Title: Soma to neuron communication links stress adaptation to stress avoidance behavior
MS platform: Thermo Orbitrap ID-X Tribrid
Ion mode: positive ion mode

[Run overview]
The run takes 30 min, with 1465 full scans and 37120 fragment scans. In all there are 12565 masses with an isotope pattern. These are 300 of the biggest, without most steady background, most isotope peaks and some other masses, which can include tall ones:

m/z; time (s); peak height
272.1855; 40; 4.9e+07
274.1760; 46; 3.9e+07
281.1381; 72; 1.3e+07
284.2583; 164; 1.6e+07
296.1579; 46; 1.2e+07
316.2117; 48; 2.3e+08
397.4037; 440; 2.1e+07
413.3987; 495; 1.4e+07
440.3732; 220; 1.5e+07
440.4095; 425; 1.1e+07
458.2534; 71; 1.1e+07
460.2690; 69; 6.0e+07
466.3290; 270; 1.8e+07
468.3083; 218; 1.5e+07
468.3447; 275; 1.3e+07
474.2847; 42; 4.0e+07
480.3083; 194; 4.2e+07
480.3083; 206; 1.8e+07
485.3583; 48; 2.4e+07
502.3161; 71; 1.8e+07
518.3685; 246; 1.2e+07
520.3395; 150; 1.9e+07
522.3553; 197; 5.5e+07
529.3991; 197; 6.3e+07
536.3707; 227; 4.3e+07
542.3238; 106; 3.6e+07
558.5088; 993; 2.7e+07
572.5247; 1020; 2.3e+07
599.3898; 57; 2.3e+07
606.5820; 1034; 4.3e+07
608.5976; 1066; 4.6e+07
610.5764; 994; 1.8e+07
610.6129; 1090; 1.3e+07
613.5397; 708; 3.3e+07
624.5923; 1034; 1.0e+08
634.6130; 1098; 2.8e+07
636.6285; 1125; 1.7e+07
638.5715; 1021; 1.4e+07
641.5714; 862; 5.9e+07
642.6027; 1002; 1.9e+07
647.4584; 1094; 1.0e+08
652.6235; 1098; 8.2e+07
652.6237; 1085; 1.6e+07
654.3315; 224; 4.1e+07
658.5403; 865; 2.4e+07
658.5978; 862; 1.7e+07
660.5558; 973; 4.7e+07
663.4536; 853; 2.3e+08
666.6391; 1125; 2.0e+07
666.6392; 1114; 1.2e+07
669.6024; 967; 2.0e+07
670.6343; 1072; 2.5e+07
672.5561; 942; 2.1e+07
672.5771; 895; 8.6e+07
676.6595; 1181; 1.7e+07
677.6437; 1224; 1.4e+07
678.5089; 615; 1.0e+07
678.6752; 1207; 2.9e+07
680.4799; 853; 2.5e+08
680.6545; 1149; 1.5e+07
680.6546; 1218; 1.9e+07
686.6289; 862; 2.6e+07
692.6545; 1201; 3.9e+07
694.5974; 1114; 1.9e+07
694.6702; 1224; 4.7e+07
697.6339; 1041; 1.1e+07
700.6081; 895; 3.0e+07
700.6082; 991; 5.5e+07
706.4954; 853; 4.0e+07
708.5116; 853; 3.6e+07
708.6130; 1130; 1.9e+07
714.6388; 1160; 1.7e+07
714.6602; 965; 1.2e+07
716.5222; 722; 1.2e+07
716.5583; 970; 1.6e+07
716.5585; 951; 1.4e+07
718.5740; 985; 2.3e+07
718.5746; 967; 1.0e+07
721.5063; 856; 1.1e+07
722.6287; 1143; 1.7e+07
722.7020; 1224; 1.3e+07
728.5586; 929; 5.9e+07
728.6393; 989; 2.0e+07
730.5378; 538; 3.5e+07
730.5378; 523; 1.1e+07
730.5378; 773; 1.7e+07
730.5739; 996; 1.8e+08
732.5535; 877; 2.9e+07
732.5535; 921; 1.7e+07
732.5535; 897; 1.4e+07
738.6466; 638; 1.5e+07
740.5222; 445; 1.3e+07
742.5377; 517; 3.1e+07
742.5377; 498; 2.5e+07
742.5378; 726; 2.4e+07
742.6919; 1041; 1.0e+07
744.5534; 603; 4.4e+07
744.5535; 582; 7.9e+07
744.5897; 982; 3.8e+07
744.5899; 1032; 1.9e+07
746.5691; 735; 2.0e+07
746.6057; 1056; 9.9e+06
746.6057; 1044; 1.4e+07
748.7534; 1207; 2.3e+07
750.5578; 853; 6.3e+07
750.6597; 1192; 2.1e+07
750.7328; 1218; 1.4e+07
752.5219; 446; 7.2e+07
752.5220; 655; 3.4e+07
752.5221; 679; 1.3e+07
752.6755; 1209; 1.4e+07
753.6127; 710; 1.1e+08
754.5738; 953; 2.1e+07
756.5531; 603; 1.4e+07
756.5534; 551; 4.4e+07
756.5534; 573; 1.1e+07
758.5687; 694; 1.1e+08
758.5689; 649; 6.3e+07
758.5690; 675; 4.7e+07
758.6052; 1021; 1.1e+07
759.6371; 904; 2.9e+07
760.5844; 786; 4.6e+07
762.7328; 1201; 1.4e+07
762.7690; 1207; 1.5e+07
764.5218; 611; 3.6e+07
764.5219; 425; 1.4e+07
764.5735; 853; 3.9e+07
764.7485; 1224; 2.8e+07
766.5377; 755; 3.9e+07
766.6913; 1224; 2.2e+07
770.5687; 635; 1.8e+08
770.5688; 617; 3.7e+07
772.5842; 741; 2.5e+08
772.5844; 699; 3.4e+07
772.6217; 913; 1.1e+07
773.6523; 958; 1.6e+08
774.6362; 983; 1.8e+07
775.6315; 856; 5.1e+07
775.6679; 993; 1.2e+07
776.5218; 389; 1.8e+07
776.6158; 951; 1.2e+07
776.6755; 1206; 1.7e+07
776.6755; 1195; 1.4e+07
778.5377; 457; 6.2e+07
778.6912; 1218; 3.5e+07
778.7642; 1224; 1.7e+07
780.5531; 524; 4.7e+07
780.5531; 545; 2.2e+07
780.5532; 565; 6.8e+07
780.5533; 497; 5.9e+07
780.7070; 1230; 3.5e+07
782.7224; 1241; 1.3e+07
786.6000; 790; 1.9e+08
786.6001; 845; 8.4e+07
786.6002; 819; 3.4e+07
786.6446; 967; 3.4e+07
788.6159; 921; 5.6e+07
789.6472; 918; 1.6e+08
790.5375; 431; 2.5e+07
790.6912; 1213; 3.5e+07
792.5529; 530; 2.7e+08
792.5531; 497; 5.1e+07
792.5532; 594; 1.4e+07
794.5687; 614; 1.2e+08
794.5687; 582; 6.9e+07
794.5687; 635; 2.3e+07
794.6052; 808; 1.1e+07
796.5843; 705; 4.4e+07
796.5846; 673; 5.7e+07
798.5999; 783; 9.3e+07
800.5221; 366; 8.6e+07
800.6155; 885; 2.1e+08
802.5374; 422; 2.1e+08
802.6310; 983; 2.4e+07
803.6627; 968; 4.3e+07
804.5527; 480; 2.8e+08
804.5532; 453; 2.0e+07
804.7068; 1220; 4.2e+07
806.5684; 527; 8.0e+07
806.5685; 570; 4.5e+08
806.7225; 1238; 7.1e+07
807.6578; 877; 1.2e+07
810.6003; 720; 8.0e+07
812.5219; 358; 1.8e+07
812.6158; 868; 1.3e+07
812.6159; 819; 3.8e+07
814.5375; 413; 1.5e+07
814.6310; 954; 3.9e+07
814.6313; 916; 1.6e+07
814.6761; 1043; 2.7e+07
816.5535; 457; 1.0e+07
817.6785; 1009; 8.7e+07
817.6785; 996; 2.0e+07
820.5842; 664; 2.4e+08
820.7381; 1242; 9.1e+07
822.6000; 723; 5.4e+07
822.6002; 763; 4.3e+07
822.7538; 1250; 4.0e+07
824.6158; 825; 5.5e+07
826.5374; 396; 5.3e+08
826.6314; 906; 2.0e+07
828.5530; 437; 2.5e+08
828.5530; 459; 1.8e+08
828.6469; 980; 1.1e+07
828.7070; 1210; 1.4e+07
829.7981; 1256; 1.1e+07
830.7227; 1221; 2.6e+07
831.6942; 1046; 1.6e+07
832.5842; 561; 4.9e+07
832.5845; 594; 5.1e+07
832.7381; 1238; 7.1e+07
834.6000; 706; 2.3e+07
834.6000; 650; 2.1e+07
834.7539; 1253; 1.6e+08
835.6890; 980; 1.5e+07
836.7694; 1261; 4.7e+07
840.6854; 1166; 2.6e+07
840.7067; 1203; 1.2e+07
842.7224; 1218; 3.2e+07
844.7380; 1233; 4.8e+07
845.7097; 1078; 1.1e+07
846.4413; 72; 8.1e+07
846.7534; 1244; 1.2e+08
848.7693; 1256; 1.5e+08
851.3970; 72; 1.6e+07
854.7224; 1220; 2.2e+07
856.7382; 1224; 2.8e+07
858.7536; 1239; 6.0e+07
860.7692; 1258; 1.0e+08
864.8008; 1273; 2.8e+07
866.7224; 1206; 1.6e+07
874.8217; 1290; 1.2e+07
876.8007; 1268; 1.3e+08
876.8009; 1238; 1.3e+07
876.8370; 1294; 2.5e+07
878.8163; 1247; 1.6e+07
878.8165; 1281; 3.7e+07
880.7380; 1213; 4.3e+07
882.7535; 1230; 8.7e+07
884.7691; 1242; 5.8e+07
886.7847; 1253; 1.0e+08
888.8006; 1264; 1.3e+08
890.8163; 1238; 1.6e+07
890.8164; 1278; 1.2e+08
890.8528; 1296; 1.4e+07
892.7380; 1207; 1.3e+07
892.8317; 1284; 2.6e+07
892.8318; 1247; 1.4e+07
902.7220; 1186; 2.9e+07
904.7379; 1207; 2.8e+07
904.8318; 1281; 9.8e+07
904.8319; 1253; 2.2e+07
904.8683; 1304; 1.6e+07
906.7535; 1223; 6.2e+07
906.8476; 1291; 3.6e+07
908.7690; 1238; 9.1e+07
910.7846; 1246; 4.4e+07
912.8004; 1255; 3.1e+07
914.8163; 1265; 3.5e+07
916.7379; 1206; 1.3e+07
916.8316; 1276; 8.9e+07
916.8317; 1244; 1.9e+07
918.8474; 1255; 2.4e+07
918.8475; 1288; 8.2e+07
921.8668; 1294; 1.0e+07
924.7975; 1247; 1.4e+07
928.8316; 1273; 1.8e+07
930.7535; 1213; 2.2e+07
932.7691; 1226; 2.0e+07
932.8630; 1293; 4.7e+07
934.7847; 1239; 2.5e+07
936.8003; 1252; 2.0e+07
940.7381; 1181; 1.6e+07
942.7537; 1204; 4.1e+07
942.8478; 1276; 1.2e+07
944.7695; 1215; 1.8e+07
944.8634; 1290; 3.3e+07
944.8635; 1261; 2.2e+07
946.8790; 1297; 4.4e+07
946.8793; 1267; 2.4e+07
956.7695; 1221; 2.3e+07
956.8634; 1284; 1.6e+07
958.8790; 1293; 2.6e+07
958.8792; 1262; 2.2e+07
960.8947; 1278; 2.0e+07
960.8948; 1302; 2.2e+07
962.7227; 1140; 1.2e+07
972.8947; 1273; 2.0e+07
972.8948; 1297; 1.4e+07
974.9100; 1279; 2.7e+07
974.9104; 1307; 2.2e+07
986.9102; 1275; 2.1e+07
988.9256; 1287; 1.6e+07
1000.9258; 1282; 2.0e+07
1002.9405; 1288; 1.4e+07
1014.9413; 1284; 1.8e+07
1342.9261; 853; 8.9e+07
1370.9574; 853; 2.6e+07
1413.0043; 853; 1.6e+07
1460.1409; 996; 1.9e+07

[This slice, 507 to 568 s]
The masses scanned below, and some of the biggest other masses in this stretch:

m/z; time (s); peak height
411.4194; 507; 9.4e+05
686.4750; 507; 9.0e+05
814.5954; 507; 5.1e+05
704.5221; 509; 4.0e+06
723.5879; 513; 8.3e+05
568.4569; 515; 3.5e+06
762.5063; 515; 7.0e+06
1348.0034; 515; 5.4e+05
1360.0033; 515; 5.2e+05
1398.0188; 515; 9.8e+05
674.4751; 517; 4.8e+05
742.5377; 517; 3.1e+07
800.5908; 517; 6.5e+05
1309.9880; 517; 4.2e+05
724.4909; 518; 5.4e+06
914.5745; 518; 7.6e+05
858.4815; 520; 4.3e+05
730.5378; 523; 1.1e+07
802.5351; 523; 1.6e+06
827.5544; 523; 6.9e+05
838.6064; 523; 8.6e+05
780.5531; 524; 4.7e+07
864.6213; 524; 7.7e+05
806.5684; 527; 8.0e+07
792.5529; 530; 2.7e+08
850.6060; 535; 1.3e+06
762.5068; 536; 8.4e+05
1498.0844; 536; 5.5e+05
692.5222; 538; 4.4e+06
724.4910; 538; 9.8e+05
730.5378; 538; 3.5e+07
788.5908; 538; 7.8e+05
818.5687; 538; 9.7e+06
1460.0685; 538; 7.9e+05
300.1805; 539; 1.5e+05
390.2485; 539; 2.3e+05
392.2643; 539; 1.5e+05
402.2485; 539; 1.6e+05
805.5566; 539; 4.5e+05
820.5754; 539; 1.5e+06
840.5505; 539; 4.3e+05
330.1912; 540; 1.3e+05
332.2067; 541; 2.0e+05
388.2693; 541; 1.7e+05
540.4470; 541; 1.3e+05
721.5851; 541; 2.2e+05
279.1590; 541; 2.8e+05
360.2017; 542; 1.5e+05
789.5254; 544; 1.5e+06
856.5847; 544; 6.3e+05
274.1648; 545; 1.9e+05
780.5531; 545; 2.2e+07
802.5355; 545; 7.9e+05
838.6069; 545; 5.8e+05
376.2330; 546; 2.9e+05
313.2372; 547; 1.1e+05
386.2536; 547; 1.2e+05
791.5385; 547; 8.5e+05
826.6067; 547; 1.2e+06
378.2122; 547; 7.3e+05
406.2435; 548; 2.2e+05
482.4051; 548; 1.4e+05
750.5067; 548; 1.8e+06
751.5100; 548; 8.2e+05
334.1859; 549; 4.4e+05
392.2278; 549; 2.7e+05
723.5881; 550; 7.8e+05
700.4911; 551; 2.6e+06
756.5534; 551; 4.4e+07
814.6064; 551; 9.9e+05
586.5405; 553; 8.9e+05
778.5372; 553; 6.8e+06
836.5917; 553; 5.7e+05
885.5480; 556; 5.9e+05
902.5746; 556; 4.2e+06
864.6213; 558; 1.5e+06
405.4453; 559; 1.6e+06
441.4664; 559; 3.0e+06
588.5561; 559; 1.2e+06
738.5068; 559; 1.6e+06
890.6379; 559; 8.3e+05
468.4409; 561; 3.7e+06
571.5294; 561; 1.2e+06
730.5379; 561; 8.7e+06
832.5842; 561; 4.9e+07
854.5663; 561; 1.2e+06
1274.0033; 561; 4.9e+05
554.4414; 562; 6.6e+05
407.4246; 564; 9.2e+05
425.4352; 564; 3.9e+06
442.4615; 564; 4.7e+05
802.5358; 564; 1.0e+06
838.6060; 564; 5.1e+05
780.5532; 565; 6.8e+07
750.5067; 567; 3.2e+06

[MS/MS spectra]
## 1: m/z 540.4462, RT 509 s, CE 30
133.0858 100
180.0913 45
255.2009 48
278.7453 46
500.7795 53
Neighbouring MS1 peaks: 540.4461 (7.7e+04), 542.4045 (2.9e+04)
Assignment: Composition C28H62NO8+; not identified further. A better scan would help confirm this. Much of the strong signal is not assigned to this ion.

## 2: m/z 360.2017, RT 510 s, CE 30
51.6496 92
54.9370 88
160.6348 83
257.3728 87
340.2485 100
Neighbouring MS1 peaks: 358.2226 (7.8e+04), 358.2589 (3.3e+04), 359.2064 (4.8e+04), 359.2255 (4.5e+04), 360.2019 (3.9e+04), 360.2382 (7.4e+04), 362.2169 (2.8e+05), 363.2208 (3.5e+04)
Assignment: Tentative composition C17H30NO7+. A better scan would help confirm this. Much of the strong signal is not assigned to this ion. The spectrum may be mixed.

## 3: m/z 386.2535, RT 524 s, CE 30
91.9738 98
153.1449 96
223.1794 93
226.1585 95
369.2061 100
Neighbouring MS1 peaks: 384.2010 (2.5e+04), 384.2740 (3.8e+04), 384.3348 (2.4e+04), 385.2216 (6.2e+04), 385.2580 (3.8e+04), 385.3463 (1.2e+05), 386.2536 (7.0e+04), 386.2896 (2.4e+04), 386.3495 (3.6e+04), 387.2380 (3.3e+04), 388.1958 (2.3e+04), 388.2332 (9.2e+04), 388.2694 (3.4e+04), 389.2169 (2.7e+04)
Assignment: Tentative composition C20H36NO6+. A better scan would help confirm this.

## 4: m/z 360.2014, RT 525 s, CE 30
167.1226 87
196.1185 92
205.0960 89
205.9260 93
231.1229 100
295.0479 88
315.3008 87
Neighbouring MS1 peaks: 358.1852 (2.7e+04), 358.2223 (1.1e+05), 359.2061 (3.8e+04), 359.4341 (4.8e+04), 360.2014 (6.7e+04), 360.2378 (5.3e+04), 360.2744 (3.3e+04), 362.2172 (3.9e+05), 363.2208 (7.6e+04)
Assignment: Tentative composition C17H30NO7+. Another ion of the same compound would help confirm this. Much of the strong signal is not assigned to this ion. The spectrum may be mixed.

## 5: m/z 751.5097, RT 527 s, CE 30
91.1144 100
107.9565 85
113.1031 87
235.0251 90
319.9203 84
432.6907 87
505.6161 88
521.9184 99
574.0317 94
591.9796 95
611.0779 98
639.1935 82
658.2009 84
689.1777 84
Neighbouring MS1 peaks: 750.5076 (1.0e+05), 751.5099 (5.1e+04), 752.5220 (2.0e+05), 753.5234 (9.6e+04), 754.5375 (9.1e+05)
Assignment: Tentative composition C42H73NO8P+. What was isolated is the M+1 isotope of that ion.

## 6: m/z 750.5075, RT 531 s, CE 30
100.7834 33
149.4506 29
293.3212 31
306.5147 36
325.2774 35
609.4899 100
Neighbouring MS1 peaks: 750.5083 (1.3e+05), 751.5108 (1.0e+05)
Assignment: Tentative composition C42H73NO8P+. A better scan would help confirm this.

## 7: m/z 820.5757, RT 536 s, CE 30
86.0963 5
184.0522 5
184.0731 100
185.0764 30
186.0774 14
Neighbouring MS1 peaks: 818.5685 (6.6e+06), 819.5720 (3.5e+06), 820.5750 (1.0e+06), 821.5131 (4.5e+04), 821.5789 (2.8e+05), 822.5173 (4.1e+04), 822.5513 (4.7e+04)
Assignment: Composition C47H81NO8P+; not identified further. Likely class: Glycerophospholipids. What was isolated is the M+2 isotope of that ion.

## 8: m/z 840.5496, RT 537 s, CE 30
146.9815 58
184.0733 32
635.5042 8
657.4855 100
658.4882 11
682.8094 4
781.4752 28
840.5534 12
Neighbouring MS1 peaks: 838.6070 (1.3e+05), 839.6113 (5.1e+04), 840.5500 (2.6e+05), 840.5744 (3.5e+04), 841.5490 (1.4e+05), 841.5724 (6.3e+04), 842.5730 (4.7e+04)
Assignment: Tentative composition C47H80NNaO8P+. Likely class: Glycerophospholipids.
Peak formulas, by exact mass:
  146.9815 C2H5NaO4P+
  781.4752 C44H71NaO8P+ loss of C3H9N
  840.5534 C47H80NNaO8P+ precursor

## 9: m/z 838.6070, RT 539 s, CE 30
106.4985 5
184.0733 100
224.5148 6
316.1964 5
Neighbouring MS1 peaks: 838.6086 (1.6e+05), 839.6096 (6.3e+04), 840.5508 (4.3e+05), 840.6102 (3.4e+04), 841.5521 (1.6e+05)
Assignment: Tentative composition C46H85N3O8P+. Another ion of the same compound would help confirm this.
Peak formulas, by exact mass:
  184.0733 C5H15NO4P+

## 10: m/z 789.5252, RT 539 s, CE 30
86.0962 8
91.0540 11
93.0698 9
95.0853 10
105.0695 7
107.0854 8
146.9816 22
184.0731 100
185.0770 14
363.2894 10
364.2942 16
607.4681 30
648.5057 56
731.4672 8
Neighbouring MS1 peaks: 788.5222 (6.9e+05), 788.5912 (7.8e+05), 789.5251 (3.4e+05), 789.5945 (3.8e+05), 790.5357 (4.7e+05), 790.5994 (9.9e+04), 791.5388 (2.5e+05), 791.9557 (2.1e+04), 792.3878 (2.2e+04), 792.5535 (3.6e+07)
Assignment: Composition C45H75NO8P+; not identified further. What was isolated is the M+1 isotope of that ion. The spectrum may be mixed.

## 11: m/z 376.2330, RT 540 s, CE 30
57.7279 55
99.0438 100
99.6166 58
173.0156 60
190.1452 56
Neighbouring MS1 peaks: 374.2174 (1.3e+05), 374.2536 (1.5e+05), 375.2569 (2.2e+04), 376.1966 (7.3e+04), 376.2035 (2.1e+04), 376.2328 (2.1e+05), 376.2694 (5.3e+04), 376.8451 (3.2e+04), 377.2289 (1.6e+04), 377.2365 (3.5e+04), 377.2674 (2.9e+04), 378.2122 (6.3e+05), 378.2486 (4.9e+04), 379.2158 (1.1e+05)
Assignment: Tentative composition C18H34NO7+. A better scan would help confirm this. Much of the strong signal is not assigned to this ion.

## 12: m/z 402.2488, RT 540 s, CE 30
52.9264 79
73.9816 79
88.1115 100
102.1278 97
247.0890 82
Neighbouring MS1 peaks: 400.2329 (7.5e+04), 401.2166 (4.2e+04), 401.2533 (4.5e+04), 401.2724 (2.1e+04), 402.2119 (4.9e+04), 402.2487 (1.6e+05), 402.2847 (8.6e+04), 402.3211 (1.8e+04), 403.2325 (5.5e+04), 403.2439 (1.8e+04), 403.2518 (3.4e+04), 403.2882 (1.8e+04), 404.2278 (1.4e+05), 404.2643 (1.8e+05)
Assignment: Tentative composition C20H36NO7+. A better scan would help confirm this. Much of the strong signal is not assigned to this ion.

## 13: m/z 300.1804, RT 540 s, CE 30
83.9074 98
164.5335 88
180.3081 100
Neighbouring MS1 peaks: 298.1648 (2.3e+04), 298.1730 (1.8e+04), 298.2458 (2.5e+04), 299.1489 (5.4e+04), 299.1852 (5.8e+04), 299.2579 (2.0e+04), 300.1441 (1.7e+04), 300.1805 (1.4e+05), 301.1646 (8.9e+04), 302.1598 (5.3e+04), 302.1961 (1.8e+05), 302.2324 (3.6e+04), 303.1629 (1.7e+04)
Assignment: Tentative composition C15H26NO5+. A better scan would help confirm this. Much of the strong signal is not assigned to this ion.

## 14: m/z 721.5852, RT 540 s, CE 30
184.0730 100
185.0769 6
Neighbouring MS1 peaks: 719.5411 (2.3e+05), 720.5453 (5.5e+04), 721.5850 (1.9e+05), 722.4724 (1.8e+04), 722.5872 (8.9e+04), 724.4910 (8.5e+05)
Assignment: C39H82N2O7P+; most likely C39H81N2O7P as [M+H]+. No structure assigned.
Peak formulas, by exact mass:
  184.0730 C5H15NO4P+

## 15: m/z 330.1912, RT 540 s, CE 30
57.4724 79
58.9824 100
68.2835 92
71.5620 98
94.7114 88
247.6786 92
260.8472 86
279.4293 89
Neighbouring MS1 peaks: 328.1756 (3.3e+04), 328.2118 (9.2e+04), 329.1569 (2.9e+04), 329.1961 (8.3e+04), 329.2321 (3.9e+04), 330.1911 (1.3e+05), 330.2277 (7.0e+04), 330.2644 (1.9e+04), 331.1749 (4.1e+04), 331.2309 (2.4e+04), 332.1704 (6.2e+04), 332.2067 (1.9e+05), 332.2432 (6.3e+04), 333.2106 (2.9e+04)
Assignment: Tentative composition C16H28NO6+. A better scan would help confirm this. Much of the strong signal is not assigned to this ion.

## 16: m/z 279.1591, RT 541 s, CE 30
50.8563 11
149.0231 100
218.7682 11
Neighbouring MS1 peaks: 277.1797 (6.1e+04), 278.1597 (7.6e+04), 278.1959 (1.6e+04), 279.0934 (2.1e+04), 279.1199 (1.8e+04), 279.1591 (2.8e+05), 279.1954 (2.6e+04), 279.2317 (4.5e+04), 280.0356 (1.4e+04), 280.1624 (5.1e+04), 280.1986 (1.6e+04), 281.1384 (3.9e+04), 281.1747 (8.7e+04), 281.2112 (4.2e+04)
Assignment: [M+H]+ of C16H22O4; a weak lead is Dibutyl phthalate, CCCCOC(=O)c1ccccc1C(=O)OCCCC or something close to it. Likely class: Benzene and substituted derivatives. A better scan would help confirm this.
Peak formulas, by exact mass:
  149.0231 C8H5O3+
Chance of each structure for C16H22O4 [M+H]+:
  Dibutyl phthalate, CCCCOC(=O)c1ccccc1C(=O)OCCCC: 0.29
  Diisobutyl phthalate, CC(C)COC(=O)c1ccccc1C(=O)OCC(C)C: 0.09
  Octyl hydrogen phthalate, CCCCCCCCOC(=O)c1ccccc1C(=O)O: 0.07
  MEHP, CCCCC(CC)COC(=O)c1ccccc1C(=O)O: 0.03
  none of these: 0.52

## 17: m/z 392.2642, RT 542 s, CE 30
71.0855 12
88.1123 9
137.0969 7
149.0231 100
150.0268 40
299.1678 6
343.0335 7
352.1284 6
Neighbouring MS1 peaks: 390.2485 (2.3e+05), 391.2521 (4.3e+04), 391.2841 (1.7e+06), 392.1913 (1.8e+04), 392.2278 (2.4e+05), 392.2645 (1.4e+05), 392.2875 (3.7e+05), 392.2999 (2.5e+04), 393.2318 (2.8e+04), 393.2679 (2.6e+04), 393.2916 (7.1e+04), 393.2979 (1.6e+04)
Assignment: Tentative composition C19H38NO7+. Another ion of the same compound would help confirm this. The spectrum may be mixed.
Peak formulas, by exact mass:
  71.0855 C5H11+
  88.1123 C5H14N+
  149.0231 C8H5O3+

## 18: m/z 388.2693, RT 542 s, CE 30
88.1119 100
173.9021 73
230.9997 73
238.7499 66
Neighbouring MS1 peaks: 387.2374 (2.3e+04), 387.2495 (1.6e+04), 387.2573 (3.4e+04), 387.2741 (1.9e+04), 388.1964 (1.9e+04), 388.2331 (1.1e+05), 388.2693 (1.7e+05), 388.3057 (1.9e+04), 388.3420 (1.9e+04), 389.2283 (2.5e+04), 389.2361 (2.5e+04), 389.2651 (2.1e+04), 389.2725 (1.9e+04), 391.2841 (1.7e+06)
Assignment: Tentative composition C20H38NO6+. Much of the strong signal is not assigned to this ion.

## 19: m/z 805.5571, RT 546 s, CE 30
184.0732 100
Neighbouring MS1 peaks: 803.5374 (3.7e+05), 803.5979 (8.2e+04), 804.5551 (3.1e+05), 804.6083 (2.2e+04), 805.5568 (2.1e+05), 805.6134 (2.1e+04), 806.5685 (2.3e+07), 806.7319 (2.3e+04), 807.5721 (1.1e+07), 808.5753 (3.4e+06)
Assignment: Likely the lipid PC 38:7 (C46H78NO8P, [M+H]+). What was isolated is the M+1 isotope of that ion.

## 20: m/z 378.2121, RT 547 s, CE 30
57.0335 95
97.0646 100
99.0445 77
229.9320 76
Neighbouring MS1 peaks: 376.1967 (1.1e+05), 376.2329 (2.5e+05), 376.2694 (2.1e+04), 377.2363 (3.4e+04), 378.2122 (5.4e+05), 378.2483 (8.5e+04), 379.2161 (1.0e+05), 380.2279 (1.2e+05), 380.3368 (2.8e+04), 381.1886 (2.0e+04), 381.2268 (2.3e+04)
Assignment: Tentative composition C17H32NO8+.
Peak formulas, by exact mass:
  57.0335 C3H5O+
  97.0646 C6H9O+
  99.0445 C5H7O2+

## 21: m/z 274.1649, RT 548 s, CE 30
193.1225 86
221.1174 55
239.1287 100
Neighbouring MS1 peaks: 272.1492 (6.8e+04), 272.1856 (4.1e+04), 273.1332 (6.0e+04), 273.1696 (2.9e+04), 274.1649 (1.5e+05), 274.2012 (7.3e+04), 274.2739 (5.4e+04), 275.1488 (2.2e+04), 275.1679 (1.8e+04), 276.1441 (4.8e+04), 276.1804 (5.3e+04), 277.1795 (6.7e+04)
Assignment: C13H24NO5+; most likely C13H20O5 as [M+NH4]+. No structure assigned.
Peak formulas, by exact mass:
  193.1225 C12H17O2+
  221.1174 C13H17O3+ loss of 2 H2O + NH3

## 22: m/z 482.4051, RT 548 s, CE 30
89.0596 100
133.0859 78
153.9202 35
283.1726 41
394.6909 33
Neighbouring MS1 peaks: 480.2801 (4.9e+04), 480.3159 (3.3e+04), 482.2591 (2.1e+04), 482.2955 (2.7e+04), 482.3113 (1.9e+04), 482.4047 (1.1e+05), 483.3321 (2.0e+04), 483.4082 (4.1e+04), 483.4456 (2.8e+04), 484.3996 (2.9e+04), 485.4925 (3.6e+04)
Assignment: C25H56NO7+; most likely C25H52O7 as [M+NH4]+. No structure assigned. Likely class: Organooxygen compounds. A better scan would help confirm this.
Chance of each structure for C25H52O7 [M+NH4]+:
  CCCCCCCCCCCCCOCCOCCOCCOCCOCCOCCO: 0.25
  CCCCCCCCCCCC(C)OCCOCCOCCOCCOCCOCCO (in silico): 0.05
  none of these: 0.70

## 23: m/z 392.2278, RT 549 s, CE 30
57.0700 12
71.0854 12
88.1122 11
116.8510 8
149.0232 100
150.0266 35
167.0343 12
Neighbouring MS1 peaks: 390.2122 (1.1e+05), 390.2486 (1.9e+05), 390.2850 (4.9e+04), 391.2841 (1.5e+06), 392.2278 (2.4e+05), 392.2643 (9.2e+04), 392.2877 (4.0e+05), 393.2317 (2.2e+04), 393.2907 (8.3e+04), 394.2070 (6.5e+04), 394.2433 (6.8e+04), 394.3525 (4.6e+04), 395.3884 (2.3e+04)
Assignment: Tentative composition C18H34NO8+. The call may need more than this one scan. The spectrum may be mixed.
Peak formulas, by exact mass:
  57.0700 C4H9+
  71.0854 C5H11+
  149.0232 C8H5O3+
  167.0343 C8H7O4+

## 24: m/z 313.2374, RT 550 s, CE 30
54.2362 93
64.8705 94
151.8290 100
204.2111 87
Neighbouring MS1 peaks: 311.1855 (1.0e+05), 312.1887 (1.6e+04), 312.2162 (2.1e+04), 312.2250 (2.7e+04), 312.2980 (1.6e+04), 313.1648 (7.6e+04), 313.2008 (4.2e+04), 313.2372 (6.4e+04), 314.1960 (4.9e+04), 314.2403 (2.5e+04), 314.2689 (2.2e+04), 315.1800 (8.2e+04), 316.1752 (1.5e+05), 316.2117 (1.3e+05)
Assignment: Tentative composition C18H33O4+. Another ion of the same compound would help confirm this. Much of the strong signal is not assigned to this ion. The spectrum may be mixed.

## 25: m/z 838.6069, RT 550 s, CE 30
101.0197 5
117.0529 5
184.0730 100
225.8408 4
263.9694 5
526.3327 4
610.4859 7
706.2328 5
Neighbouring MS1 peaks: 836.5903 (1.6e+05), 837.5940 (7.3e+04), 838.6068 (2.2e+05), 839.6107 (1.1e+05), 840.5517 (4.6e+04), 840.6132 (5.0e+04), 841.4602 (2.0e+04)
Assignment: Tentative composition C46H85N3O8P+. Another ion of the same compound would help confirm this.
Peak formulas, by exact mass:
  184.0730 C5H15NO4P+

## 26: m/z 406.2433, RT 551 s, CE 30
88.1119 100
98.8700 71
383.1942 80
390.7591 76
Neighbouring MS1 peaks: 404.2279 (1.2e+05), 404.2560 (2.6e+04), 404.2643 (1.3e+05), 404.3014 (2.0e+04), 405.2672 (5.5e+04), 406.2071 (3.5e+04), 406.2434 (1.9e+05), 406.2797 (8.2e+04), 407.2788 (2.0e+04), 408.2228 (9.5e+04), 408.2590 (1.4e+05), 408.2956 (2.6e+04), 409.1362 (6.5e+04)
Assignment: Tentative composition C19H36NO8+. A better scan would help confirm this. Much of the strong signal is not assigned to this ion.

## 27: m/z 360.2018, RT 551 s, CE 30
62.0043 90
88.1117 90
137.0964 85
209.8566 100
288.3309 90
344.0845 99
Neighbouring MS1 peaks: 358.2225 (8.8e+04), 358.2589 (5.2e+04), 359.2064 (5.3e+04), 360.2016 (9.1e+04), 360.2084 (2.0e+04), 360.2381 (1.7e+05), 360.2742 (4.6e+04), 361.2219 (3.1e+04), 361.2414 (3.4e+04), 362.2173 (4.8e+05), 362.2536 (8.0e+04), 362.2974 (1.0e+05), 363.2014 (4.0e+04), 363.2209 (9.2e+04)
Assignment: Tentative composition C17H30NO7+. Another ion of the same compound would help confirm this. Much of the strong signal is not assigned to this ion. The spectrum may be mixed.

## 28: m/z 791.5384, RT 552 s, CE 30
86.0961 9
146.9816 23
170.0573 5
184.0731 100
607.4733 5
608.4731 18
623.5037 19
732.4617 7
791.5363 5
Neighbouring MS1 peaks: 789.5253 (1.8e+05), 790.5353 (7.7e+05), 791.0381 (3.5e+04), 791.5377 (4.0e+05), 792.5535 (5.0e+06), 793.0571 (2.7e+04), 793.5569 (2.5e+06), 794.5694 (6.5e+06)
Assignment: Tentative composition C43H78NNaO8P+. Likely class: Glycerophospholipids. What was isolated is the M+1 isotope of that ion.

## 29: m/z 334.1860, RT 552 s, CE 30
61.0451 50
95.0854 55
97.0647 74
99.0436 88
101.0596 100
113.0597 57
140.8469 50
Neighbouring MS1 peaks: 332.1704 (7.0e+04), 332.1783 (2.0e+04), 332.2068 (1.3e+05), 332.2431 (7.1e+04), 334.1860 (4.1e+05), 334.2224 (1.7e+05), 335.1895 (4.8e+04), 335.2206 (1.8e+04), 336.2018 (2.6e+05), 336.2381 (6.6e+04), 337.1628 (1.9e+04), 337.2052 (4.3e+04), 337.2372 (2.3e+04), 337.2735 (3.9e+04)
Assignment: Composition C15H28NO7+; not identified further. A better scan would help confirm this.
Peak formulas, by exact mass:
  95.0854 C7H11+
  97.0647 C6H9O+
  99.0436 C5H7O2+
  101.0596 C5H9O2+
  113.0597 C6H9O2+

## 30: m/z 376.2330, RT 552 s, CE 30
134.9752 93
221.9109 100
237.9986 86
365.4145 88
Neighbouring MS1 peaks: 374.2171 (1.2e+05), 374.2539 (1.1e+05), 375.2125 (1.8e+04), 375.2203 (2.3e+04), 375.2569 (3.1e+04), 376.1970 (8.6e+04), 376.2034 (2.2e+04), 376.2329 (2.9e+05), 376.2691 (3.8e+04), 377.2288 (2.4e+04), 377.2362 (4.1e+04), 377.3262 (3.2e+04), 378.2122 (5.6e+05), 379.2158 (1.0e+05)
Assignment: Tentative composition C18H34NO7+. A better scan would help confirm this. Much of the strong signal is not assigned to this ion.

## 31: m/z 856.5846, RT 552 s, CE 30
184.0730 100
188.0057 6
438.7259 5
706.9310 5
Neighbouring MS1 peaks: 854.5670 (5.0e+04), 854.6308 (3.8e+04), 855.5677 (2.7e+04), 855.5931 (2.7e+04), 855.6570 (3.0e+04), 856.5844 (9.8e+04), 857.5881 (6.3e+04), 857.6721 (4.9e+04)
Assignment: C50H83NO8P+; most likely C50H82NO8P as [M+H]+. No structure assigned. Likely class: Glycerophospholipids.
Peak formulas, by exact mass:
  184.0730 C5H15NO4P+

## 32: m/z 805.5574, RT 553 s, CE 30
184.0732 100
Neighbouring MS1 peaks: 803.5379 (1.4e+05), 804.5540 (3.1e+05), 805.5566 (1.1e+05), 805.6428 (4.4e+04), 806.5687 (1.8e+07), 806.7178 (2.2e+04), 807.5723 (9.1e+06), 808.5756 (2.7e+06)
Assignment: Lipid PC 38:7 (C46H78NO8P, [M+H]+); chains and positions are not fixed. What was isolated is the M+1 isotope of that ion.

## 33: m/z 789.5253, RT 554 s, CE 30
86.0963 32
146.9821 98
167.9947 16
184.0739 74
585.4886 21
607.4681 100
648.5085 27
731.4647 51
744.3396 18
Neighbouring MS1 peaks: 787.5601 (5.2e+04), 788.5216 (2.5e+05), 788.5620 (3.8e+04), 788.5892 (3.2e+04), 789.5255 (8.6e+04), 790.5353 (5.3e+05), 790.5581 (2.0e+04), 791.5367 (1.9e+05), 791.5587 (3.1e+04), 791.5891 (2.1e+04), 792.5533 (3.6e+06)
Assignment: Tentative composition C45H75NO8P+. Likely class: Glycerophospholipids. What was isolated is the M+1 isotope of that ion.

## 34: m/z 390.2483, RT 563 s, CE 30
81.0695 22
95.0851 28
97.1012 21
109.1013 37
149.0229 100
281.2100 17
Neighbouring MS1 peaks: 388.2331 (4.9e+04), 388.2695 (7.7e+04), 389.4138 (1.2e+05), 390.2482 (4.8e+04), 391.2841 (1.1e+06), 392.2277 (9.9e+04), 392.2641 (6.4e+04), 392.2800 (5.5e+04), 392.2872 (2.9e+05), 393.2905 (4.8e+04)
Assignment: Tentative composition C19H36NO7+. The call may need more than this one scan.
Peak formulas, by exact mass:
  81.0695 C6H9+
  95.0851 C7H11+
  97.1012 C7H13+
  109.1013 C8H13+
  149.0229 C8H5O3+
  281.2100 C17H29O3+

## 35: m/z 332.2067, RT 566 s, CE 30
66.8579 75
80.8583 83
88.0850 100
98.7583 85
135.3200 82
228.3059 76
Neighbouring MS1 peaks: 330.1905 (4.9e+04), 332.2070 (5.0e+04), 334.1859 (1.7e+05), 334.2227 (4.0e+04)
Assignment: Composition C16H30NO6+; not identified further. A better scan would help confirm this. Much of the strong signal is not assigned to this ion.

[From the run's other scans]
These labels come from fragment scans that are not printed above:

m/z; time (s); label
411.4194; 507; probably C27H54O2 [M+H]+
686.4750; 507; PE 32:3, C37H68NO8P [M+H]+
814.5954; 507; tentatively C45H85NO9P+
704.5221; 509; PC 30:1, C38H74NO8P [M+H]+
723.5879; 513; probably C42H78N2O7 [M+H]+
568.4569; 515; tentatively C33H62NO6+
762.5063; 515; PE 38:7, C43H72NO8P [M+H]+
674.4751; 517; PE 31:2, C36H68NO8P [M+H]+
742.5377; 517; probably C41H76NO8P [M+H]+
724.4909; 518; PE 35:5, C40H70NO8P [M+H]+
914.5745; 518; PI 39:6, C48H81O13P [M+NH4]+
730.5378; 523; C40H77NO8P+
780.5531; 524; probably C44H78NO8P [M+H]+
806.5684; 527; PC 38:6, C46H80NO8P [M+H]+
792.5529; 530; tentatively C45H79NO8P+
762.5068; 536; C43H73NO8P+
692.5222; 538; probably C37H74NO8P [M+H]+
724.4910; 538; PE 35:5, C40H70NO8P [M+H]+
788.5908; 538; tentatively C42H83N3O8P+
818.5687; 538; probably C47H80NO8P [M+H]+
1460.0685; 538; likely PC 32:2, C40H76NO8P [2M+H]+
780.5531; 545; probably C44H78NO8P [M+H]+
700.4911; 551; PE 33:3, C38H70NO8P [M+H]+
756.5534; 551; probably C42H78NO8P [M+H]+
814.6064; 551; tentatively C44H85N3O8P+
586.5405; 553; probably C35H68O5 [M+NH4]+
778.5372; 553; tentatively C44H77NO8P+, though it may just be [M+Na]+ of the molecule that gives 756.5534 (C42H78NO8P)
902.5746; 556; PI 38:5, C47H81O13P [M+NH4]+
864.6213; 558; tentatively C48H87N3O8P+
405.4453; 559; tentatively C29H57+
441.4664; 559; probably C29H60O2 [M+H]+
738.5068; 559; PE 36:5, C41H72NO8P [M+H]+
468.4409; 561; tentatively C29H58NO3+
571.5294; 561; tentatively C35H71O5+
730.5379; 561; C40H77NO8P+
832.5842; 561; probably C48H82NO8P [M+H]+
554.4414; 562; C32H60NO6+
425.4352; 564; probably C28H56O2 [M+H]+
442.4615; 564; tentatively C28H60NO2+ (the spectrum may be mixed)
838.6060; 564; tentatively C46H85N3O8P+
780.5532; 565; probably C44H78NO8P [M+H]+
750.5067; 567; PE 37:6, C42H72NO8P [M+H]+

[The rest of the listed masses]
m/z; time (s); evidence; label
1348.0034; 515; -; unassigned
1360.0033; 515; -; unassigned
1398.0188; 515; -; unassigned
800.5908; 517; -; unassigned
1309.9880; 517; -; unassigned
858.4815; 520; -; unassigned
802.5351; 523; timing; probably [M+Na]+ of the molecule that gives 780.5531 (C44H78NO8P)
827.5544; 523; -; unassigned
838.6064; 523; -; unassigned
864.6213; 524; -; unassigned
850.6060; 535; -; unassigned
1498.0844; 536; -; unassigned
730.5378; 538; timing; probably [M+H]+ of the molecule that gives 1460.0685 (likely PC 32:2)
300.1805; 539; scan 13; tentatively C15H26NO5+ (the spectrum may be mixed)
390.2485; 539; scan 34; tentatively C19H36NO7+
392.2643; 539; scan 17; tentatively C19H38NO7+ (the spectrum may be mixed)
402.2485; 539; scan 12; tentatively C20H36NO7+ (the spectrum may be mixed)
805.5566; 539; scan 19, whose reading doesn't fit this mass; unassigned
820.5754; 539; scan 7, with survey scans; probably an isotope peak of 818.5687
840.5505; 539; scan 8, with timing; probably [M+Na]+ of the molecule that gives 818.5687 (C47H80NO8P)
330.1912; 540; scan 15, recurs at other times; tentatively C16H28NO6+ (the spectrum may be mixed) (perhaps background, or a peak's tail)
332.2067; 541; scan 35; probably C16H30NO6+ (the spectrum may be mixed)
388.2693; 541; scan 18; tentatively C20H38NO6+ (the spectrum may be mixed)
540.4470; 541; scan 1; probably C28H62NO8+ (the spectrum may be mixed)
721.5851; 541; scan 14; probably C39H81N2O7P [M+H]+
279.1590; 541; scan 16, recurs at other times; tentatively Dibutyl phthalate or an isomer, C16H22O4 [M+H]+, usually a lab contaminant (perhaps background, or a peak's tail)
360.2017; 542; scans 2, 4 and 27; tentatively C17H30NO7+ (the spectrum may be mixed)
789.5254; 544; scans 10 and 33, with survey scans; probably an isotope peak of 788.5220
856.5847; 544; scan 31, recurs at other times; probably C50H82NO8P [M+H]+ (perhaps background, or a peak's tail)
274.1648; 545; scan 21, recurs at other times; probably C13H20O5 [M+NH4]+ (perhaps background, or a peak's tail)
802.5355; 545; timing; probably [M+Na]+ of the molecule that gives 780.5531 (C44H78NO8P)
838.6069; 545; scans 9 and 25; tentatively C46H85N3O8P+
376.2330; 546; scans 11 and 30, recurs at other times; tentatively C18H34NO7+ (the spectrum may be mixed) (perhaps background, or a peak's tail)
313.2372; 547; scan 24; tentatively C18H33O4+ (the spectrum may be mixed)
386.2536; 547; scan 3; tentatively C20H36NO6+
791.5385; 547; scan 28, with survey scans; probably an isotope peak of 790.5350
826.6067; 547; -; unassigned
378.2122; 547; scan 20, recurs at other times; tentatively C17H32NO8+ (perhaps background, or a peak's tail)
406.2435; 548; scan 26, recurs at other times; tentatively C19H36NO8+ (the spectrum may be mixed) (perhaps background, or a peak's tail)
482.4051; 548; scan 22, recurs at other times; probably C25H52O7 [M+NH4]+ (perhaps background, or a peak's tail)
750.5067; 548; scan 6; tentatively C42H73NO8P+
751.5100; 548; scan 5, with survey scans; probably an isotope peak of 750.5067
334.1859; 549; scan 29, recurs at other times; probably C15H28NO7+ (perhaps background, or a peak's tail)
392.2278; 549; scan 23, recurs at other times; tentatively C18H34NO8+ (the spectrum may be mixed) (perhaps background, or a peak's tail)
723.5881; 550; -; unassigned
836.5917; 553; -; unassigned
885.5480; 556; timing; probably [M+H]+ of the molecule that gives 902.5746 (PI 38:5)
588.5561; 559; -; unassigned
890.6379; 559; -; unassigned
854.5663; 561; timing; probably [M+Na]+ of the molecule that gives 832.5842 (C48H82NO8P)
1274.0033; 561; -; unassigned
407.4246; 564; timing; probably [M+H-H2O]+ of the molecule that gives 425.4352 (C28H56O2)
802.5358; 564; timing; probably [M+Na]+ of the molecule that gives 780.5532 (C44H78NO8P)

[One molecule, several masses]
- At 524 s, 2 masses probably come from one molecule, C44H78NO8P: 780.5531 [M+H]+ and 802.5351 [M+Na]+.
- At 538 s, 2 masses probably come from one molecule, likely PC 32:2 (C40H76NO8P): 1460.0685 [2M+H]+ and 730.5378 [M+H]+.
- At 538 s, 2 masses probably come from one molecule, C47H80NO8P: 818.5687 [M+H]+ and 840.5505 [M+Na]+.
- At 545 s, 2 masses probably come from one molecule, C44H78NO8P: 780.5531 [M+H]+ and 802.5355 [M+Na]+.
- At 556 s, 2 masses probably come from one molecule, PI 38:5 (C47H81O13P): 902.5746 [M+NH4]+ and 885.5480 [M+H]+.
- At 561 s, 2 masses probably come from one molecule, C48H82NO8P: 832.5842 [M+H]+ and 854.5663 [M+Na]+.
- At 564 s, 2 masses probably come from one molecule, C28H56O2: 425.4352 [M+H]+ and 407.4246 [M+H-H2O]+.
- At 565 s, 2 masses probably come from one molecule, C44H78NO8P: 780.5532 [M+H]+ and 802.5358 [M+Na]+.